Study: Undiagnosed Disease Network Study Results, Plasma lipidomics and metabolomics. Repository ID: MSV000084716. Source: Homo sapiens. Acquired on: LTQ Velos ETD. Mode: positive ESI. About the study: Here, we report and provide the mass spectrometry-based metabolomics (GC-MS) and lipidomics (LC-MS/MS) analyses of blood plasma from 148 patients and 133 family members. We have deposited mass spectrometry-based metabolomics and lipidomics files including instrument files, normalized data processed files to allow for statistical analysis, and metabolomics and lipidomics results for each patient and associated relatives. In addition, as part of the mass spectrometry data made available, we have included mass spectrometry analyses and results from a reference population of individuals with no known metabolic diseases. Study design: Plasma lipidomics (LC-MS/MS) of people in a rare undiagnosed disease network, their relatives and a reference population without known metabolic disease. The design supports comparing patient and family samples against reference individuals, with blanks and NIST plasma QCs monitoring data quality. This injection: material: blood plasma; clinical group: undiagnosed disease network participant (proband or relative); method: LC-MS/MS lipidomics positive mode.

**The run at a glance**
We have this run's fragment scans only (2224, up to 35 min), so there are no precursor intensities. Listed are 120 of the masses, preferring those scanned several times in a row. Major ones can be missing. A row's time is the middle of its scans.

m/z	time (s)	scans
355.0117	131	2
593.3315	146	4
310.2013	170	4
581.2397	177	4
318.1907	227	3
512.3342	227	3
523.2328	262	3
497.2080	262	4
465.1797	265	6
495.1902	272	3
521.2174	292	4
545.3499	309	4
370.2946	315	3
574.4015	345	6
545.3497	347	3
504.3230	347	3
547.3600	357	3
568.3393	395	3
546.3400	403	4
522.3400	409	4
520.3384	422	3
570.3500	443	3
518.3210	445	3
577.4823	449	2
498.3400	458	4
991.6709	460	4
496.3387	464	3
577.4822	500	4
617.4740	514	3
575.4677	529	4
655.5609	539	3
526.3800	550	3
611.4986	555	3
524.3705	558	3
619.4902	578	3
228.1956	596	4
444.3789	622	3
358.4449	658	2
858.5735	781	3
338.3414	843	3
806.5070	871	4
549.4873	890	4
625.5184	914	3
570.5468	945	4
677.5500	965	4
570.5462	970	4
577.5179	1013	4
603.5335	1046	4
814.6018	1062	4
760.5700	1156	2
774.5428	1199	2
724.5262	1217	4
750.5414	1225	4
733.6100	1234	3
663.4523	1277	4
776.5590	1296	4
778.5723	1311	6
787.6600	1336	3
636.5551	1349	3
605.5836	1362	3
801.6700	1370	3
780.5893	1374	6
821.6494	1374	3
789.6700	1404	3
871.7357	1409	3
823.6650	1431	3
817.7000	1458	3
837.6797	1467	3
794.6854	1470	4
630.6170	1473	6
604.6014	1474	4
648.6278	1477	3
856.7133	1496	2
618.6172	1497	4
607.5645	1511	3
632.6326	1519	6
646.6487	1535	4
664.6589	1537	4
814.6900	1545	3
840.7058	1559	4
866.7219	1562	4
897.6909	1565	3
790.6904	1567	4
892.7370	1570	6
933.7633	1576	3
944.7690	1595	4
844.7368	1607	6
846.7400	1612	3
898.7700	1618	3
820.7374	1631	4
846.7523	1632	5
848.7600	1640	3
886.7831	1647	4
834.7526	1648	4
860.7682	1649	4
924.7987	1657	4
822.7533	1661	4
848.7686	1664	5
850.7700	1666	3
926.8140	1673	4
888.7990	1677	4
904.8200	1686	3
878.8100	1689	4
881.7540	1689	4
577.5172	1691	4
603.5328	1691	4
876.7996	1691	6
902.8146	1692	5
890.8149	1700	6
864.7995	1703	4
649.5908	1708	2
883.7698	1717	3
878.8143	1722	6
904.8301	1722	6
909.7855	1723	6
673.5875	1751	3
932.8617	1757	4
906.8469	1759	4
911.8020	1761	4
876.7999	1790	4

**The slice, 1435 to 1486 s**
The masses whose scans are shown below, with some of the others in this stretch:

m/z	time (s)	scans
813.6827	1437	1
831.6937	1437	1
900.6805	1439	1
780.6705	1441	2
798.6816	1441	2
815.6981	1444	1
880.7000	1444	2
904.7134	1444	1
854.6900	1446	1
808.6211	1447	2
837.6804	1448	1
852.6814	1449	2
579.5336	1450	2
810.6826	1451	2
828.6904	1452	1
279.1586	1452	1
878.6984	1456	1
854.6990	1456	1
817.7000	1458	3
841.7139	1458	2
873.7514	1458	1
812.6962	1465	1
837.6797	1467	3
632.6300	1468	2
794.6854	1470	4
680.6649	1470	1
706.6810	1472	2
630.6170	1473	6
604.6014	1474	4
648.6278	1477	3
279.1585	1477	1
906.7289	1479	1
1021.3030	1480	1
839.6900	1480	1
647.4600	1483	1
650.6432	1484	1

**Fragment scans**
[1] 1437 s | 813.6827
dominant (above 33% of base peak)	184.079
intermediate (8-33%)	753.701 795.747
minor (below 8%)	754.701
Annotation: Tentative composition C47H94N2O6P+. This scan alone may not settle the call. Much of the strong signal is not assigned to this ion.

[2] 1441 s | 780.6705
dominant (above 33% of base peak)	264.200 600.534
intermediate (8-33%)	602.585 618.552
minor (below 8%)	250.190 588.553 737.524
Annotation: Likely formula C47H91NO8 ([M+H-H2O]+, ion C47H90NO7+). Class: Sphingolipids. This scan alone may not settle the call.
Peak assignments:
602.585 C40H76NO2+

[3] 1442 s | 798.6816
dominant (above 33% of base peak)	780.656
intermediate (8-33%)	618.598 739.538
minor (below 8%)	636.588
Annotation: The ion is C47H92NO8+. This scan alone may not settle the call. Much of the strong signal is not assigned to this ion.

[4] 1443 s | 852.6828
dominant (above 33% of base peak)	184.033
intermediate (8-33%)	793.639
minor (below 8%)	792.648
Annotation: The ion is C50H95NO7P+. This scan alone may not settle the call.

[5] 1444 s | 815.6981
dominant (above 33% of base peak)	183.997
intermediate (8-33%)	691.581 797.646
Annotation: Tentative composition C47H96N2O6P+. Much of the strong signal is not assigned to this ion.

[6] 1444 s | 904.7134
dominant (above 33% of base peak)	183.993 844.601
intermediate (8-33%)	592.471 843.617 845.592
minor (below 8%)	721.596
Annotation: Tentative composition C54H99NO7P+. This scan alone may not settle the call. Much of the strong signal is not assigned to this ion.

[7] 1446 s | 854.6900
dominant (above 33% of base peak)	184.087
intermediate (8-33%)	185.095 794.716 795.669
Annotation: Tentative composition C50H95NO7P+. The selected precursor is its M+2 isotope peak.

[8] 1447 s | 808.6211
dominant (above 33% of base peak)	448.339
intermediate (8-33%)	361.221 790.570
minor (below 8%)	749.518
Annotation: The ion is C47H87NO7P+. This scan alone may not settle the call.

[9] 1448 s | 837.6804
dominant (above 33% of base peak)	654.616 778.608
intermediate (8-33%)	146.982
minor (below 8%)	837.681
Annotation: Likely the lipid SM 42:1;O2 (C47H95N2O6P, [M+Na]+).
Peak assignments:
146.982 C2H5NaO4P+
778.608 C44H86NNaO6P+
837.681 C47H95N2NaO6P+ precursor

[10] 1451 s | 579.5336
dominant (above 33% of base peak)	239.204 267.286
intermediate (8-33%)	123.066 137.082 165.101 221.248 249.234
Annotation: The ion is C37H71O4+. This scan alone may not settle the call.

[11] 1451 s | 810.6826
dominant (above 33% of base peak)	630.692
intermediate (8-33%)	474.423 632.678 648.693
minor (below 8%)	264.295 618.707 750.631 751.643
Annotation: Tentatively the lipid HexCer 42:2;O2 (C48H91NO8, [M+H]+). This scan alone may not settle the call.
Peak assignments:
630.692 C44H88N+
751.643 C46H87O7+

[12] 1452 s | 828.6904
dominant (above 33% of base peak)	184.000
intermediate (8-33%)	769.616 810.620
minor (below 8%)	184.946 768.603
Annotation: Tentative composition C48H94NO9+. This ion alone may not settle the call.
Peak assignments:
184.000 C7H4O6+•
769.616 C45H85O9+

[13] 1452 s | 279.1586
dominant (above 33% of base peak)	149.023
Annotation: Likely formula C16H22O4 ([M+H]+, ion C16H23O4+). Class: Benzene and substituted derivatives.
Chance of each structure for C16H22O4 [M+H]+:
Diisobutyl phthalate, CC(C)COC(=O)c1ccccc1C(=O)OCC(C)C (0.29)
Dibutyl phthalate, CCCCOC(=O)c1ccccc1C(=O)OCCCC (0.08)
Octyl hydrogen phthalate, CCCCCCCCOC(=O)c1ccccc1C(=O)O (0.06)
MEHP, CCCCC(CC)COC(=O)c1ccccc1C(=O)O (0.06)
something else (0.51)
Peak assignments:
149.023 C8H5O3+

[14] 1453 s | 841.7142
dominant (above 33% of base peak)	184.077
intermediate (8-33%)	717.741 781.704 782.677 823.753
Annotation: Tentative composition C49H98N2O6P+.

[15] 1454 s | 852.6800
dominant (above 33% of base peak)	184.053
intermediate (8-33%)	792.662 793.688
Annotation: Tentatively the lipid PC O-42:4 (C50H94NO7P, [M+H]+). This scan alone may not settle the call.
Peak assignments:
792.662 C48H91NO5P+

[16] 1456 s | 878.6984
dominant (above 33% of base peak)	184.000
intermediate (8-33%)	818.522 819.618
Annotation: Tentatively the lipid PC O-44:5 (C52H96NO7P, [M+H]+). This scan alone may not settle the call.
Peak assignments:
184.000 C3H7NO6P+

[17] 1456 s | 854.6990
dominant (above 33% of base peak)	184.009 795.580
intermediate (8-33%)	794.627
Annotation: Tentative composition C50H97NO7P+. This scan alone may not settle the call.

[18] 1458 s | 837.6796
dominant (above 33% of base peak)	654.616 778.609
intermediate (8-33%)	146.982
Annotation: Likely the lipid SM 42:1;O2 (C47H95N2O6P, [M+Na]+).
Peak assignments:
146.982 C2H5NaO4P+
778.609 C44H86NNaO6P+

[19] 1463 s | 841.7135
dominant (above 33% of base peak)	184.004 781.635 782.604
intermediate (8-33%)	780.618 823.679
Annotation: Tentative composition C49H98N2O6P+. This scan alone may not settle the call.

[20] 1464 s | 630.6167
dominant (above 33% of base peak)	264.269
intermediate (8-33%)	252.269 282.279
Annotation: Tentatively the lipid Cer 42:2;O2 (C42H81NO3, [M+H-H2O]+).
Peak assignments:
252.269 C17H34N+
264.269 C18H34N+
282.279 C18H36NO+

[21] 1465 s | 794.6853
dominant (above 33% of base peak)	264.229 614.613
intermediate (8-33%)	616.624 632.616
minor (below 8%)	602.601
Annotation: The ion is C48H92NO7+. This scan alone may not settle the call.

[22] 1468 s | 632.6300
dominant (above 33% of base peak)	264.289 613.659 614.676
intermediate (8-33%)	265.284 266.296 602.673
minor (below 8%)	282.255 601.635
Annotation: The ion is C42H82NO2+. This scan alone may not settle the call. Much of the strong signal is not assigned to this ion.

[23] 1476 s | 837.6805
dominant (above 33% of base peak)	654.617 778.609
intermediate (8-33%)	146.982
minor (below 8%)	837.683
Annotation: Likely the lipid SM 42:1;O2 (C47H95N2O6P, [M+Na]+).
Peak assignments:
146.982 C2H5NaO4P+
778.609 C44H86NNaO6P+
837.683 C47H95N2NaO6P+ precursor

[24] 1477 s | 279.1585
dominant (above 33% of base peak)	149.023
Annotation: Likely formula C16H22O4 ([M+H]+, ion C16H23O4+).
Chance of each structure for C16H22O4 [M+H]+:
Dibutyl phthalate, CCCCOC(=O)c1ccccc1C(=O)OCCCC (0.27)
Diisobutyl phthalate, CC(C)COC(=O)c1ccccc1C(=O)OCC(C)C (0.08)
Octyl hydrogen phthalate, CCCCCCCCOC(=O)c1ccccc1C(=O)O (0.07)
something else (0.58)
Peak assignments:
149.023 C8H5O3+

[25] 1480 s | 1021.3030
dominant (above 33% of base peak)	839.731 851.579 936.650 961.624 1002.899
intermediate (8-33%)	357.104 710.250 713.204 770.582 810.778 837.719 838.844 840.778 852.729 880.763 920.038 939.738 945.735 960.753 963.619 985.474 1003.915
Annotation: Tentative composition C47H54N2NaO22+. This ion alone may not settle the call. Much of the strong signal is not assigned to this ion.

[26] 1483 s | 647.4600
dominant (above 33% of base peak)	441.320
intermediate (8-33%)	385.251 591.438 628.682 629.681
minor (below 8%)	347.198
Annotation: Tentative composition C42H64O3P+. This scan alone may not settle the call.

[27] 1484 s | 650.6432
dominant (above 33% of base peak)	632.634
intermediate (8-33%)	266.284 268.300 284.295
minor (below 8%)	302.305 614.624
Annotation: Tentatively the lipid Cer 42:1;O2 (C42H83NO3, [M+H]+).
Peak assignments:
266.284 C18H36N+
268.300 C18H38N+
284.295 C18H38NO+
302.305 C18H40NO2+
614.624 C42H80NO+
632.634 C42H82NO2+

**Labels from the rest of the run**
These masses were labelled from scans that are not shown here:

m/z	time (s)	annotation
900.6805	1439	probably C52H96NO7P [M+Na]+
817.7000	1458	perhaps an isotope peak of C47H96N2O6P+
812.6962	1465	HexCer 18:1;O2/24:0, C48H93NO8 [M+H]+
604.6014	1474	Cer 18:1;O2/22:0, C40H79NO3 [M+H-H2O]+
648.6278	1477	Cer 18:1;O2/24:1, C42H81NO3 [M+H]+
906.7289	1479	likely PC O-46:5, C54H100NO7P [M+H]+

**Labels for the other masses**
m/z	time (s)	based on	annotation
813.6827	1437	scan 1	tentatively C47H94N2O6P+ (the spectrum may be mixed)
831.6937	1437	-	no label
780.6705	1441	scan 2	probably C47H91NO8 [M+H-H2O]+
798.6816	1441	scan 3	probably C47H92NO8+ (the spectrum may be mixed)
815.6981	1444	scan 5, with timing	probably [M+H]+ of the molecule that gives 837.6804 (likely SM 42:1;O2)
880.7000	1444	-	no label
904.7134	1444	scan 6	tentatively C54H99NO7P+ (the spectrum may be mixed)
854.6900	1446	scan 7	perhaps an isotope peak of C50H95NO7P+
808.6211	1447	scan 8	probably C47H87NO7P+
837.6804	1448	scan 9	likely SM 42:1;O2, C47H95N2O6P [M+Na]+
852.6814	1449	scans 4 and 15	tentatively PC O-42:4, C50H94NO7P [M+H]+
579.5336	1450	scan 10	probably C37H71O4+
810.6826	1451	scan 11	tentatively HexCer 42:2;O2, C48H91NO8 [M+H]+
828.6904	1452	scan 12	tentatively C48H94NO9+
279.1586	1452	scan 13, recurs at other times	probably C16H22O4 [M+H]+ (perhaps background, or a peak's tail)
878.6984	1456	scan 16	tentatively PC O-44:5, C52H96NO7P [M+H]+
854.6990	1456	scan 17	tentatively C50H97NO7P+
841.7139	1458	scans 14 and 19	tentatively C49H98N2O6P+
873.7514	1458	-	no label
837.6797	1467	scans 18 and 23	likely SM 42:1;O2, C47H95N2O6P [M+Na]+
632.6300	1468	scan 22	probably C42H82NO2+ (the spectrum may be mixed)
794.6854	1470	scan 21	probably C48H92NO7+
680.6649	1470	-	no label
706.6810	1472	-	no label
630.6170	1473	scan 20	tentatively Cer 42:2;O2, C42H81NO3 [M+H-H2O]+
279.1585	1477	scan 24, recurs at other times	probably C16H22O4 [M+H]+ (perhaps background, or a peak's tail)
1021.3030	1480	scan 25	tentatively C47H54N2NaO22+ (the spectrum may be mixed)
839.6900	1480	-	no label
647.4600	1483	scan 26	tentatively C42H64O3P+
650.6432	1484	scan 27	tentatively Cer 42:1;O2, C42H83NO3 [M+H]+

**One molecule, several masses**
- At 1448 s, 2 masses probably come from one molecule, likely SM 42:1;O2 (C47H95N2O6P): 837.6804 [M+Na]+ and 815.6981 [M+H]+.